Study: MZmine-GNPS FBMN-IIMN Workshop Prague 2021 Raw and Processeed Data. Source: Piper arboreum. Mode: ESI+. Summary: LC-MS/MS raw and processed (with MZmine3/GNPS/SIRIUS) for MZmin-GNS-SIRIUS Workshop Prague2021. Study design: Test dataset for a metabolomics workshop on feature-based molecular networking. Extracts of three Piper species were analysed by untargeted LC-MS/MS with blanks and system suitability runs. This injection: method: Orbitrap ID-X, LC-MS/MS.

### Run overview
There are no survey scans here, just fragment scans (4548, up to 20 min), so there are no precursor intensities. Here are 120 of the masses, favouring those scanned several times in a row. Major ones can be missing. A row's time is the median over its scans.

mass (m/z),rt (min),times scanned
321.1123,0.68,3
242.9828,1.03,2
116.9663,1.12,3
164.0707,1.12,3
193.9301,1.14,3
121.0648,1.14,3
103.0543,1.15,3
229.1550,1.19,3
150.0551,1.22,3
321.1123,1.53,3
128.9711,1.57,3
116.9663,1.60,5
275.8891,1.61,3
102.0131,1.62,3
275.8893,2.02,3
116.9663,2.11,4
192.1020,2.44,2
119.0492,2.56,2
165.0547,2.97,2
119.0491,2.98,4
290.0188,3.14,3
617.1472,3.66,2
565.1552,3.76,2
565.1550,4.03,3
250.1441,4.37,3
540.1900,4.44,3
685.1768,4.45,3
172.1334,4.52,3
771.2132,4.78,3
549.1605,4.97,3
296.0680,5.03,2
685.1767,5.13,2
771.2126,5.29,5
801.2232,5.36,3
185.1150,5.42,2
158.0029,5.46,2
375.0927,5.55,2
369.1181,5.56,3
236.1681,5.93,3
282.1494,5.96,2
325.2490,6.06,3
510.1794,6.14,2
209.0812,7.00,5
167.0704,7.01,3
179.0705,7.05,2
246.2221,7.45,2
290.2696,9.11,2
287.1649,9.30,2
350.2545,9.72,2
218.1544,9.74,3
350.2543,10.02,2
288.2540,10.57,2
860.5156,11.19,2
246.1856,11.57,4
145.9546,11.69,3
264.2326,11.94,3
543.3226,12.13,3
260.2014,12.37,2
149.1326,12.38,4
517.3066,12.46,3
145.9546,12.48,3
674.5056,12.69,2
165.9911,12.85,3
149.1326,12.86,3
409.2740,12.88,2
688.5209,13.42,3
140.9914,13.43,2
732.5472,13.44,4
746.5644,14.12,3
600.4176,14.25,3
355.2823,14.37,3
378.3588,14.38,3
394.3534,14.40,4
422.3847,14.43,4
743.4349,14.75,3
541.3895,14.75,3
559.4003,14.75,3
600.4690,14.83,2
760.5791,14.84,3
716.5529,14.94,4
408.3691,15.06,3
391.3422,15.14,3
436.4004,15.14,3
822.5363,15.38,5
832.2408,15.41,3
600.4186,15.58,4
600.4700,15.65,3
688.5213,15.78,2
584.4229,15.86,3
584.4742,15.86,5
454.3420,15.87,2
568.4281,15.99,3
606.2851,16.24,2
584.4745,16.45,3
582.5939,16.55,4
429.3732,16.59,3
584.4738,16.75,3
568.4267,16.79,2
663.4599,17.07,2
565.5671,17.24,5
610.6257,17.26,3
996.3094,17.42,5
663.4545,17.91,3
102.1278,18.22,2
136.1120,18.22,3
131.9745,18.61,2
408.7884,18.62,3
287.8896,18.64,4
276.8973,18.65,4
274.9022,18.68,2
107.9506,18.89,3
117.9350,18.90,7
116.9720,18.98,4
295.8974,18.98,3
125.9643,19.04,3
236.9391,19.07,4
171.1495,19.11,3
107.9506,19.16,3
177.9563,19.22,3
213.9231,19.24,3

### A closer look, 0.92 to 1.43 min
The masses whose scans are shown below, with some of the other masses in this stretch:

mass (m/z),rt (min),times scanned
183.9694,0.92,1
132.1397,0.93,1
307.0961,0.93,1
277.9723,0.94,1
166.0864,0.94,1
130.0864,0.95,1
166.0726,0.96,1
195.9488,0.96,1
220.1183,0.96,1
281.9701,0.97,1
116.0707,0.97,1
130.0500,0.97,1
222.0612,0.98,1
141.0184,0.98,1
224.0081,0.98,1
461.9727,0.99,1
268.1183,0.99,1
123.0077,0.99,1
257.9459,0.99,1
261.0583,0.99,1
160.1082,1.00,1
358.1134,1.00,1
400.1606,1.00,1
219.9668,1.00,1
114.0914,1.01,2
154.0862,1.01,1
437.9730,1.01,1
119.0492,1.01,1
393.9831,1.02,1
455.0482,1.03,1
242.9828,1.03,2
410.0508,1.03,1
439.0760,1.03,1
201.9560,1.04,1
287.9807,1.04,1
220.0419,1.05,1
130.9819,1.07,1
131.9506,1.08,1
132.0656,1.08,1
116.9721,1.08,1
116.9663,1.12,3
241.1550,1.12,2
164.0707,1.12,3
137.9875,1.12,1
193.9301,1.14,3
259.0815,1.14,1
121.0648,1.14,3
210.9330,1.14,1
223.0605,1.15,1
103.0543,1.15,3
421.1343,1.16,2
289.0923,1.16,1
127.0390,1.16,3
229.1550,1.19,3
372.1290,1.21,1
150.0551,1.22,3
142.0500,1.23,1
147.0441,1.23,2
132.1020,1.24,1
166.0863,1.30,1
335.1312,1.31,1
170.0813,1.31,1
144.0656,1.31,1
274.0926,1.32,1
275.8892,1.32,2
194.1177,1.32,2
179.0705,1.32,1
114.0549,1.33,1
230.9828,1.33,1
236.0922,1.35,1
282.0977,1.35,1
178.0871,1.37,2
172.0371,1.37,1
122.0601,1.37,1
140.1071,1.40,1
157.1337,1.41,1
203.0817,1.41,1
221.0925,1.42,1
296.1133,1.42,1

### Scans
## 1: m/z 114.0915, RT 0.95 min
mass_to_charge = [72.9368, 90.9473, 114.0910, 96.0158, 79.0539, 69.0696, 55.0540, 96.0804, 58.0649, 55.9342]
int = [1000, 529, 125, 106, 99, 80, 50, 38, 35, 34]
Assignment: Tentative composition C6H12NO+. Some main peaks are unassigned, so the spectrum may be mixed.

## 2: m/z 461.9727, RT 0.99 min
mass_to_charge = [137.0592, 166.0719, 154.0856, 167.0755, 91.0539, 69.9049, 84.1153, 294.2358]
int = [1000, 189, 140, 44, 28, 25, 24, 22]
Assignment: Small ions: 166.0719 C6H8N5O+, 154.0856 C8H12NO2+.

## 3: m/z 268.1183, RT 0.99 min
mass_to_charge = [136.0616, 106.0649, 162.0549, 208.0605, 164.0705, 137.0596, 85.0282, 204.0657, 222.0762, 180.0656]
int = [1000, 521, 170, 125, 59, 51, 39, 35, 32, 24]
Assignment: Losses from the precursor: C6H10O5 to 106.0649. Small ions: 137.0596 C8H9O2+, 136.0616 C5H6N5+, 106.0649 C7H8N+.

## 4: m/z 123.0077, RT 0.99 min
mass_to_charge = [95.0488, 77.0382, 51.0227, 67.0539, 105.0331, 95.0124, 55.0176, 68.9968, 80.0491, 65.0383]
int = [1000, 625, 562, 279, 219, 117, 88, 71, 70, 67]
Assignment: Tentative composition C6H3O3+. Some main peaks are unassigned, so the spectrum may be mixed.

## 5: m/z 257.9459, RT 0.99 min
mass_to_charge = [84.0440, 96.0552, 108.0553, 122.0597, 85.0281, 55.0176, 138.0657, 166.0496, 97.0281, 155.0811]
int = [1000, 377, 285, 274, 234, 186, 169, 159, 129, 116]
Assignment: Likely inorganic or metal-containing ion. A better scan would help confirm this.

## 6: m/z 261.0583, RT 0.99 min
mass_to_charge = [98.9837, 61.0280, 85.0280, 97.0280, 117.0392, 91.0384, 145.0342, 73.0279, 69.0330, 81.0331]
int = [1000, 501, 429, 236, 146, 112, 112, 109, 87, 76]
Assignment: Small ions: 97.0280 C5H5O2+, 91.0384 C3H7O3+, 85.0280 C4H5O2+, 81.0331 C5H5O+, 73.0279 C3H5O2+, 69.0330 C4H5O+, 61.0280 C2H5O2+. Ranked ion formulas (unconfirmed): C8H14NaO8+ 0.42.

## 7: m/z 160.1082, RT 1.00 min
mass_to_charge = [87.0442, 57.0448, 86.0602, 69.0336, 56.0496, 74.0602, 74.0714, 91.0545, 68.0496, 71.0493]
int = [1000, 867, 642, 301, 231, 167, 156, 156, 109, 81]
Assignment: Ion C6H14N3O2+, likely [M+H]+ of C6H13N3O2; structure open.
Peak formulas, by exact mass:
  56.0496 = C3H6N+
  57.0448 = C2H5N2+
  68.0496 = C4H6N+
  69.0336 = C4H5O+
  71.0493 = C4H7O+
  74.0602 = C3H8NO+
  86.0602 = C4H8NO+
  87.0442 = C4H7O2+
Structure candidates for C6H13N3O2 [M+H]+, most likely first:
  4-[(N'-methylcarbamimidoyl)amino]butanoic acid, CN=C(N)NCCCC(=O)O: 28%
  other: 72%

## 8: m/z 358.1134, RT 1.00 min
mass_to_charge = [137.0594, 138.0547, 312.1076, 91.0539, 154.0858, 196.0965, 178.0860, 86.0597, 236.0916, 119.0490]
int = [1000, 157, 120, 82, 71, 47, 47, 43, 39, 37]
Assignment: The ion is best explained as C15H20NO9+.
Peak formulas, by exact mass:
  86.0597 = C4H8NO+
  91.0539 = C7H7+
  137.0594 = C8H9O2+
  138.0547 = C7H8NO2+
  154.0858 = C8H12NO2+
  178.0860 = C10H12NO2+
  196.0965 = C10H14NO3+
  312.1076 = C14H18NO7+

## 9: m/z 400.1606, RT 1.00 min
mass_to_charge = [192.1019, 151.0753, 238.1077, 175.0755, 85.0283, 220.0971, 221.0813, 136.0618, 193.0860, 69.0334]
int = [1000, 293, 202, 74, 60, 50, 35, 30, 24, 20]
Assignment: Composition C18H26NO9+; not identified further.
Peak formulas, by exact mass:
  85.0283 = C4H5O2+
  151.0753 = C9H11O2+
  175.0755 = C11H11O2+
  192.1019 = C11H14NO2+
  220.0971 = C12H14NO3+
  238.1077 = C12H16NO4+

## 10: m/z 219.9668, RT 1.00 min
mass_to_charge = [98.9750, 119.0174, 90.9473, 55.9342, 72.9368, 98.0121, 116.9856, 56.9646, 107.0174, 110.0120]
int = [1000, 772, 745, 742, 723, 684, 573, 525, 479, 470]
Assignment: Likely inorganic or metal-containing ion.

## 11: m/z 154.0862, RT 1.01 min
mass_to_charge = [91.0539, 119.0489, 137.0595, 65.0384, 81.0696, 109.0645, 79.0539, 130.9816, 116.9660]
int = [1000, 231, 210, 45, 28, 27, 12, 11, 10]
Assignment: Neutral formula C8H11NO2 ([M+H]+); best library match Dopamine, SMILES NCCc1ccc(O)c(O)c1.
Peak formulas, by exact mass:
  65.0384 = C5H5+
  79.0539 = C6H7+
  81.0696 = C6H9+
  91.0539 = C7H7+ benzyl/tropylium
  109.0645 = C7H9O+
  119.0489 = C8H7O+
  137.0595 = C8H9O2+

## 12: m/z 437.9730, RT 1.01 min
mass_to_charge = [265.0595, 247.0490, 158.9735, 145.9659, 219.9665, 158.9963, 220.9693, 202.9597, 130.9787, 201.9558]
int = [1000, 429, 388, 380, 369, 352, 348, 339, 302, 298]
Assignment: Likely inorganic or metal-containing ion.

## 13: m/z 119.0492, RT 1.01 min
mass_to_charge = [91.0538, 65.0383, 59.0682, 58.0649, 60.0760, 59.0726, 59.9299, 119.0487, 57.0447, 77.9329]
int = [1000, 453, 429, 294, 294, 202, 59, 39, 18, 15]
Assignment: Composition C8H7O+; not identified further. May be an in-source fragment.
Peak formulas, by exact mass:
  65.0383 = C5H5+
  91.0538 = C7H7+
  119.0487 = C8H7O+ (precursor)

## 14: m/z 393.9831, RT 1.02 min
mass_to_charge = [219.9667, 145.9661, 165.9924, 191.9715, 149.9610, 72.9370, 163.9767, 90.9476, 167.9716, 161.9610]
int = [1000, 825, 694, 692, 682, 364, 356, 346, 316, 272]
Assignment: Likely inorganic or metal-containing ion.

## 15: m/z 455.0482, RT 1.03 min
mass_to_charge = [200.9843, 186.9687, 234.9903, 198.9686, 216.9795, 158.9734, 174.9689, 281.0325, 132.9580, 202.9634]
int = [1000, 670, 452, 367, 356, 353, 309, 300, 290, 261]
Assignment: Likely inorganic or metal-containing ion.

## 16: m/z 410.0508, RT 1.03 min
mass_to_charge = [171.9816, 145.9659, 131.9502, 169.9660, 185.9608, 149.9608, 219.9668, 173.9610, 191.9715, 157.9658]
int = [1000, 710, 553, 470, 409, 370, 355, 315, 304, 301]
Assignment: Likely inorganic or metal-containing ion.

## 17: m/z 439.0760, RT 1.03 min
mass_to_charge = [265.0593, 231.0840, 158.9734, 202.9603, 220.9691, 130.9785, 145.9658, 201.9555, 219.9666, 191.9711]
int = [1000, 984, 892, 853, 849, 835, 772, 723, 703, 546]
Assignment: Likely inorganic or metal-containing ion.

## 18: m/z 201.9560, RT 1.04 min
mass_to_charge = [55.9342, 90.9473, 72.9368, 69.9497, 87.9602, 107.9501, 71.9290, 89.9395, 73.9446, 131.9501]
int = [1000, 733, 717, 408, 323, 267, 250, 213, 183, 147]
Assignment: Likely inorganic or metal-containing ion.

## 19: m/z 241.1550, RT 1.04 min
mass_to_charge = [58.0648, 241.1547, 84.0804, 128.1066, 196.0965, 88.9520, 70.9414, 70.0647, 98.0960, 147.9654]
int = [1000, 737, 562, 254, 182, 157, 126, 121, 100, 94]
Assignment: Composition C12H21N2O3+; not identified further.
Peak formulas, by exact mass:
  58.0648 = C3H8N+
  70.0647 = C4H8N+
  84.0804 = C5H10N+
  98.0960 = C6H12N+
  128.1066 = C7H14NO+
  196.0965 = C10H14NO3+
  241.1547 = C12H21N2O3+ (precursor)

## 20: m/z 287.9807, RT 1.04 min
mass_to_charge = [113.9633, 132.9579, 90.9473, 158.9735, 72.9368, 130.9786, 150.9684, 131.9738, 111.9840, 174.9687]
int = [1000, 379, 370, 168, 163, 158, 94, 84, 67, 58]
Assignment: Likely inorganic or metal-containing ion.

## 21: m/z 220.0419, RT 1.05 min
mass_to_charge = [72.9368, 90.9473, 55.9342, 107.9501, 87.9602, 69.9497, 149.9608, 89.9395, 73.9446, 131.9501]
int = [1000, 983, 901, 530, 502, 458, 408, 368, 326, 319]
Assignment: Likely inorganic or metal-containing ion.

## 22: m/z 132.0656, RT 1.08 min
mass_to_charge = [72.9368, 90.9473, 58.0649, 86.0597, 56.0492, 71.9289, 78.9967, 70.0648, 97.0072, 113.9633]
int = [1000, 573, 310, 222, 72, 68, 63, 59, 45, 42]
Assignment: Ion C5H10NO3+, likely [M+H]+ of C5H9NO3; structure open. Some main peaks are unassigned, so the spectrum may be mixed.

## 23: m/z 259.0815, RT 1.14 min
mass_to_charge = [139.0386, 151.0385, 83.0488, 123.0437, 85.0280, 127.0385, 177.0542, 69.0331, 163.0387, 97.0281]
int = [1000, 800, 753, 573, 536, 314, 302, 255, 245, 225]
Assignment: Composition C11H15O7+; not identified further.
Peak formulas, by exact mass:
  69.0331 = C4H5O+
  83.0488 = C5H7O+
  85.0280 = C4H5O2+
  97.0281 = C5H5O2+
  123.0437 = C7H7O2+
  127.0385 = C6H7O3+
  139.0386 = C7H7O3+
  151.0385 = C8H7O3+
  163.0387 = C9H7O3+
  177.0542 = C10H9O3+

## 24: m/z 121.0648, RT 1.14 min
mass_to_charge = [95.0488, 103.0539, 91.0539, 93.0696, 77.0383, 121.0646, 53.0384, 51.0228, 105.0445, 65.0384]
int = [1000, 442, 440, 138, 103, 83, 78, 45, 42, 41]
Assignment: Composition C8H9O+; not identified further.
Peak formulas, by exact mass:
  51.0228 = C4H3+
  53.0384 = C4H5+
  65.0384 = C5H5+
  77.0383 = C6H5+
  91.0539 = C7H7+
  93.0696 = C7H9+
  95.0488 = C6H7O+
  103.0539 = C8H7+
  121.0646 = C8H9O+ (precursor)

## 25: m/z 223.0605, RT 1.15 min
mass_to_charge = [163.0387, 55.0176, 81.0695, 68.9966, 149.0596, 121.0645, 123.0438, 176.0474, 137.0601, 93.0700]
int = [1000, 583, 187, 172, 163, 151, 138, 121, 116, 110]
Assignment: Composition C11H11O5+; not identified further.
Peak formulas, by exact mass:
  55.0176 = C3H3O+
  68.9966 = C3HO2+
  93.0700 = C7H9+
  121.0645 = C8H9O+
  123.0438 = C7H7O2+
  137.0601 = C8H9O2+
  149.0596 = C9H9O2+
  163.0387 = C9H7O3+

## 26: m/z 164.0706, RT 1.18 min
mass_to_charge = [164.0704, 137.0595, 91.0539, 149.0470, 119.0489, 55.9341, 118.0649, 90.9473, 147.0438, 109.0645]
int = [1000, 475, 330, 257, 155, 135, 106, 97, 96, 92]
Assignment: Composition C9H10NO2+; not identified further.
Peak formulas, by exact mass:
  91.0539 = C7H7+
  109.0645 = C7H9O+
  118.0649 = C8H8N+
  119.0489 = C8H7O+
  137.0595 = C8H9O2+
  147.0438 = C9H7O2+
  149.0470 = C8H7NO2+•
  164.0704 = C9H10NO2+ (precursor)

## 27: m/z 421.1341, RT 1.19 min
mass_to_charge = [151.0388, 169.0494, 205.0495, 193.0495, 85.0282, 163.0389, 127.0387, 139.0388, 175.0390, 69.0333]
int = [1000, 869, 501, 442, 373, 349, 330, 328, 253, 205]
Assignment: Ion C17H25O12+, likely [M+H]+ of C17H24O12; structure open. Class: Organooxygen compounds.
Peak formulas, by exact mass:
  69.0333 = C4H5O+
  85.0282 = C4H5O2+
  127.0387 = C6H7O3+
  139.0388 = C7H7O3+
  151.0388 = C8H7O3+
  163.0389 = C9H7O3+
  169.0494 = C8H9O4+
  175.0390 = C10H7O3+
  193.0495 = C10H9O4+
  205.0495 = C11H9O4+

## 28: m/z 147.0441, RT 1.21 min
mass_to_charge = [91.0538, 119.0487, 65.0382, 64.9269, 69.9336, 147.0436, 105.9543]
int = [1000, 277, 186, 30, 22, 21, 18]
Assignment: Composition C9H7O2+; not identified further.
Peak formulas, by exact mass:
  65.0382 = C5H5+
  91.0538 = C7H7+
  119.0487 = C8H7O+
  147.0436 = C9H7O2+ (precursor)

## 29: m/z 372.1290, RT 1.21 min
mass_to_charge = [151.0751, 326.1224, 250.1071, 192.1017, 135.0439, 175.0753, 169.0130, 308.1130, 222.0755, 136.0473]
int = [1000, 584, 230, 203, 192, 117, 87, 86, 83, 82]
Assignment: Composition C16H22NO9+; not identified further.
Peak formulas, by exact mass:
  135.0439 = C8H7O2+
  151.0751 = C9H11O2+
  169.0130 = C7H5O5+
  175.0753 = C11H11O2+
  192.1017 = C11H14NO2+
  222.0755 = C11H12NO4+
  250.1071 = C13H16NO4+
  308.1130 = C15H18NO6+
  326.1224 = C15H20NO7+

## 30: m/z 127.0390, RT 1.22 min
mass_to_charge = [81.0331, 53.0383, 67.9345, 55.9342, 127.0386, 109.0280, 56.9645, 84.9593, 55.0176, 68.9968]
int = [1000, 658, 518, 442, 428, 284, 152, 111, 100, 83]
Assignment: Composition C6H7O3+; not identified further.
Peak formulas, by exact mass:
  53.0383 = C4H5+
  55.0176 = C3H3O+
  68.9968 = C3HO2+
  81.0331 = C5H5O+
  109.0280 = C6H5O2+
  127.0386 = C6H7O3+ (precursor)

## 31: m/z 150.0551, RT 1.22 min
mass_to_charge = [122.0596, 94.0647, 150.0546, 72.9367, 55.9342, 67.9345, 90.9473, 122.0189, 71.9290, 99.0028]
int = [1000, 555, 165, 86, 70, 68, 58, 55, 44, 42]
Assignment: Composition C8H8NO2+; not identified further.
Peak formulas, by exact mass:
  94.0647 = C6H8N+
  122.0596 = C7H8NO+
  150.0546 = C8H8NO2+ (precursor)

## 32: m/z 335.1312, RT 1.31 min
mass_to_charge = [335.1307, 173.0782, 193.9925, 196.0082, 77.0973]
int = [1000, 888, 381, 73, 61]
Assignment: Tentative composition C12H24NaO9+.
Peak formulas, by exact mass:
  173.0782 = C6H14NaO4+
  335.1307 = C12H24NaO9+ (precursor)

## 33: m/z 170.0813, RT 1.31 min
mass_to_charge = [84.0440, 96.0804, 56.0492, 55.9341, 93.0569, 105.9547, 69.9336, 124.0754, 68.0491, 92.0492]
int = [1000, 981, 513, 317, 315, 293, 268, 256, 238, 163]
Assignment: Composition C8H12NO3+; not identified further.
Peak formulas, by exact mass:
  56.0492 = C3H6N+
  68.0491 = C4H6N+
  84.0440 = C4H6NO+
  92.0492 = C6H6N+
  93.0569 = C6H7N+•
  96.0804 = C6H10N+
  124.0754 = C7H10NO+
Structure candidates for C8H11NO3 [M+H]+, most likely first:
  prop-2-enyl (2S)-5-oxopyrrolidine-2-carboxylate, C=CCOC(=O)C1CCC(=O)N1: 10%
  1-cyclopropyl-5-oxopyrrolidine-2-carboxylic acid, O=C(O)C1CCC(=O)N1C1CC1: 8%
  other: 82%

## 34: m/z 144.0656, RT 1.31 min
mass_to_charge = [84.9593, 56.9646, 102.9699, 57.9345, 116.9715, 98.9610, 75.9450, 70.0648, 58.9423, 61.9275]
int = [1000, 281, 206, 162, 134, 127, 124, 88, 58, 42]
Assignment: Composition C6H10NO3+; not identified further. Another ion of the same compound would help confirm this. Some main peaks are unassigned, so the spectrum may be mixed.

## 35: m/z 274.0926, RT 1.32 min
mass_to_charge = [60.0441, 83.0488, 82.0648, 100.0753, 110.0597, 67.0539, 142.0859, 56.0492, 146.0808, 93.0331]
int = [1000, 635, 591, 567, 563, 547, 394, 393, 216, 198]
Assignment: Tentative composition C11H16NO7+.
Peak formulas, by exact mass:
  56.0492 = C3H6N+
  60.0441 = C2H6NO+
  67.0539 = C5H7+
  82.0648 = C5H8N+
  83.0488 = C5H7O+
  93.0331 = C6H5O+
  100.0753 = C5H10NO+
  110.0597 = C6H8NO+
  142.0859 = C7H12NO2+
  146.0808 = C6H12NO3+

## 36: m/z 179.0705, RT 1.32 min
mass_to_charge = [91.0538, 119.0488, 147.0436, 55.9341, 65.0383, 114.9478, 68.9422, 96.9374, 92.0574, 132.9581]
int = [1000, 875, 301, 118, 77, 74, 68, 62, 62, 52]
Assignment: Composition C10H11O3+; not identified further.
Peak formulas, by exact mass:
  65.0383 = C5H5+
  91.0538 = C7H7+
  119.0488 = C8H7O+
  147.0436 = C9H7O2+
Structure candidates for C10H10O3 [M+H]+, most likely first:
  Coniferyl aldehyde, COc1cc(C=CC=O)ccc1O: 6%
  CC=CC1=CC(=O)C(OC)=CC1=O (in silico): 5%
  other: 89%

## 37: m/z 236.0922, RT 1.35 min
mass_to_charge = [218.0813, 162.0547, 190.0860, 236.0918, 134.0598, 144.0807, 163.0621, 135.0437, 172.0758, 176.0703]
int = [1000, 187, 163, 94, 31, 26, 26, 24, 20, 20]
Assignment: Composition C12H14NO4+; not identified further.
Peak formulas, by exact mass:
  162.0547 = C9H8NO2+
  190.0860 = C11H12NO2+
  218.0813 = C12H12NO3+
  236.0918 = C12H14NO4+ (precursor)

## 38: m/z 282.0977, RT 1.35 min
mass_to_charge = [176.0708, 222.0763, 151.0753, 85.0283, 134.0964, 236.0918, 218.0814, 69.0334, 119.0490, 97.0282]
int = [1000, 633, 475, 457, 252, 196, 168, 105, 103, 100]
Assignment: Ion C13H16NO6+, likely [M+H]+ of C13H15NO6; structure open.
Peak formulas, by exact mass:
  69.0334 = C4H5O+
  85.0283 = C4H5O2+
  97.0282 = C5H5O2+
  119.0490 = C8H7O+
  134.0964 = C9H12N+
  151.0753 = C9H11O2+
  176.0708 = C10H10NO2+
  218.0814 = C12H12NO3+
  222.0763 = C11H12NO4+
  236.0918 = C12H14NO4+

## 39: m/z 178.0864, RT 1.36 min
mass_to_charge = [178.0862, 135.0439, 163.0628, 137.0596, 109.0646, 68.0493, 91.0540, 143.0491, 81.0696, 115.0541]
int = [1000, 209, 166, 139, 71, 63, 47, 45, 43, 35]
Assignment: Composition C10H12NO2+; not identified further.
Peak formulas, by exact mass:
  68.0493 = C4H6N+
  81.0696 = C6H9+
  91.0540 = C7H7+
  109.0646 = C7H9O+
  115.0541 = C9H7+
  135.0439 = C8H7O2+
  137.0596 = C8H9O2+
  143.0491 = C10H7O+
  163.0628 = C9H9NO2+•
  178.0862 = C10H12NO2+ (precursor)

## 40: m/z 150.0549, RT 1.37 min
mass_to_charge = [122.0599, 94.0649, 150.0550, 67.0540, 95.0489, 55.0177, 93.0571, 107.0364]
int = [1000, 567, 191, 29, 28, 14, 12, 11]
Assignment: Composition C8H8NO2+; not identified further.
Peak formulas, by exact mass:
  94.0649 = C6H8N+
  122.0599 = C7H8NO+
  150.0550 = C8H8NO2+ (precursor)

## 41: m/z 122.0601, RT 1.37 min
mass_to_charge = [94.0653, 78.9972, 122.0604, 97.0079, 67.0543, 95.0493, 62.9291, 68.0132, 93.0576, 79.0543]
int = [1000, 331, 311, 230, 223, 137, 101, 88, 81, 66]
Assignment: Composition C7H8NO+; not identified further.
Peak formulas, by exact mass:
  67.0543 = C5H7+
  68.0132 = C3H2NO+
  79.0543 = C6H7+
  94.0653 = C6H8N+
  95.0493 = C6H7O+
  122.0604 = C7H8NO+ (precursor)

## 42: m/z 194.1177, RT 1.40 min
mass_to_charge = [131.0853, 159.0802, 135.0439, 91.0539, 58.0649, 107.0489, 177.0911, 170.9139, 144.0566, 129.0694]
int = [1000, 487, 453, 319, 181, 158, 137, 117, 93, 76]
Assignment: Ion C11H16NO2+, likely [M+H]+ of C11H15NO2; structure open.
Peak formulas, by exact mass:
  58.0649 = C3H8N+
  91.0539 = C7H7+
  107.0489 = C7H7O+
  129.0694 = C10H9+
  131.0853 = C10H11+
  135.0439 = C8H7O2+
  159.0802 = C11H11O+
  177.0911 = C11H13O2+
Structure candidates for C11H15NO2 [M+H]+, most likely first:
  1,1-Dimethyl-1,2,3,4-tetrahydroisoquinoline-6,7-diol, CC1(C)NCCc2cc(O)c(O)cc21: 10%
  1-ethyl-1,2,3,4-tetrahydroisoquinoline-6,7-diol, CCC1NCCc2cc(O)c(O)cc21 (in silico): 8%
  1-ethyl-1,2,3,4-tetrahydroisoquinoline-7,8-diol, CCC1NCCc2ccc(O)c(O)c21: 5%
  other: 77%

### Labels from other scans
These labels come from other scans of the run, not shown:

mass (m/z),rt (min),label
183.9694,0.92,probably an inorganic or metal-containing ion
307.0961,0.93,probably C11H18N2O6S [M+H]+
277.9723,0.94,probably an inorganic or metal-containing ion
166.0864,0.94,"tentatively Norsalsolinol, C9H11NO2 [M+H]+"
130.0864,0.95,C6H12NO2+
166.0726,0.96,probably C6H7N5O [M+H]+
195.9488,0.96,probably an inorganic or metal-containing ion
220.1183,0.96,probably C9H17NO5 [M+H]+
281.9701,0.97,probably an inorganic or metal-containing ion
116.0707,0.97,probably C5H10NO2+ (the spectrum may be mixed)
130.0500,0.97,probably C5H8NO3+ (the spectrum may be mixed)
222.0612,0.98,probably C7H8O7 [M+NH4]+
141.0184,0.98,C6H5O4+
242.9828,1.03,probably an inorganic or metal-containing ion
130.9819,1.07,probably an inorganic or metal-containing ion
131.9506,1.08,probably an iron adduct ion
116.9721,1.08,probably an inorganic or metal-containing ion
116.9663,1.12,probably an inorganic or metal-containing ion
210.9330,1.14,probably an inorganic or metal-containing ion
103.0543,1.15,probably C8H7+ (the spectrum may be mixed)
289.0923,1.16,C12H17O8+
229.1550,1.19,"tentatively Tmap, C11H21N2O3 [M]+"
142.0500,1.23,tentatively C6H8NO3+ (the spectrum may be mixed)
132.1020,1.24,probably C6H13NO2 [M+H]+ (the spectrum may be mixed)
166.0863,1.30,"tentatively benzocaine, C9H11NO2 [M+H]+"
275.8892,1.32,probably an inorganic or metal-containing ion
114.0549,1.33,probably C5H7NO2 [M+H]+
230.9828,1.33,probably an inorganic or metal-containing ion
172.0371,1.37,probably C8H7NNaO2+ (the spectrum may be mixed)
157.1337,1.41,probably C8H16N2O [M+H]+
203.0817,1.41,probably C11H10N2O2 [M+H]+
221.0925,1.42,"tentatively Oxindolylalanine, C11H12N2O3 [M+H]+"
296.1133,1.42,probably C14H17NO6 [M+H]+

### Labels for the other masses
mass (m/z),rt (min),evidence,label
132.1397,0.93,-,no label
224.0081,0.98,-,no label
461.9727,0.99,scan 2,no label
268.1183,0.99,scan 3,no label
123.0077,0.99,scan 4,tentatively C6H3O3+ (the spectrum may be mixed)
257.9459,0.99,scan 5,probably an inorganic or metal-containing ion
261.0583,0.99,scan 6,no label
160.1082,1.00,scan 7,probably C6H13N3O2 [M+H]+
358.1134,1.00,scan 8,C15H20NO9+
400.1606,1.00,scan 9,C18H26NO9+
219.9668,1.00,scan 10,probably an inorganic or metal-containing ion
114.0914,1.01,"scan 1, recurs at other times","tentatively C6H12NO+ (the spectrum may be mixed) (perhaps background, or a peak's tail)"
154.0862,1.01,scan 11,"putatively Dopamine, C8H11NO2 [M+H]+"
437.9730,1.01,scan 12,probably an inorganic or metal-containing ion
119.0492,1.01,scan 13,C8H7O+
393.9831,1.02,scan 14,probably an inorganic or metal-containing ion
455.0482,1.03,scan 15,probably an inorganic or metal-containing ion
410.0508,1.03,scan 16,probably an inorganic or metal-containing ion
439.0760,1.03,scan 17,probably an inorganic or metal-containing ion
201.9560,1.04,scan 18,probably an inorganic or metal-containing ion
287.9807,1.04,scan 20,probably an inorganic or metal-containing ion
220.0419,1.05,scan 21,probably an inorganic or metal-containing ion
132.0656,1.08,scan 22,probably C5H9NO3 [M+H]+ (the spectrum may be mixed)
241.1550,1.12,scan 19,C12H21N2O3+
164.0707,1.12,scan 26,C9H10NO2+
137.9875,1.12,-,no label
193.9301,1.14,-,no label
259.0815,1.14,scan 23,C11H15O7+
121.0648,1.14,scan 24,C8H9O+
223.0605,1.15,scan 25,C11H11O5+
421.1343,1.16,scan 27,probably C17H24O12 [M+H]+
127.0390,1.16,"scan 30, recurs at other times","C6H7O3+ (perhaps background, or a peak's tail)"
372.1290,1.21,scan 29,C16H22NO9+
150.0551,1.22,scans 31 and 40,C8H8NO2+
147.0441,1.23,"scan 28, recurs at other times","C9H7O2+ (perhaps background, or a peak's tail)"
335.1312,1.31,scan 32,tentatively C12H24NaO9+
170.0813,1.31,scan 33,C8H12NO3+
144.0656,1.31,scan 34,probably C6H10NO3+ (the spectrum may be mixed)
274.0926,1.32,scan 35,tentatively C11H16NO7+
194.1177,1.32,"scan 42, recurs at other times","probably C11H15NO2 [M+H]+ (perhaps background, or a peak's tail)"
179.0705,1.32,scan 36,C10H11O3+
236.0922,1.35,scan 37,C12H14NO4+
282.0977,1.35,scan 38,probably C13H15NO6 [M+H]+
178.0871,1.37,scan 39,C10H12NO2+
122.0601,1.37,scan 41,C7H8NO+
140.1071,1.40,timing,probably [M+H-NH3]+ of the molecule that gives 157.1337 (C8H16N2O)

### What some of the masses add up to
- At 1.41 min, 2 masses probably come from one molecule, C8H16N2O: 157.1337 [M+H]+ and 140.1071 [M+H-NH3]+.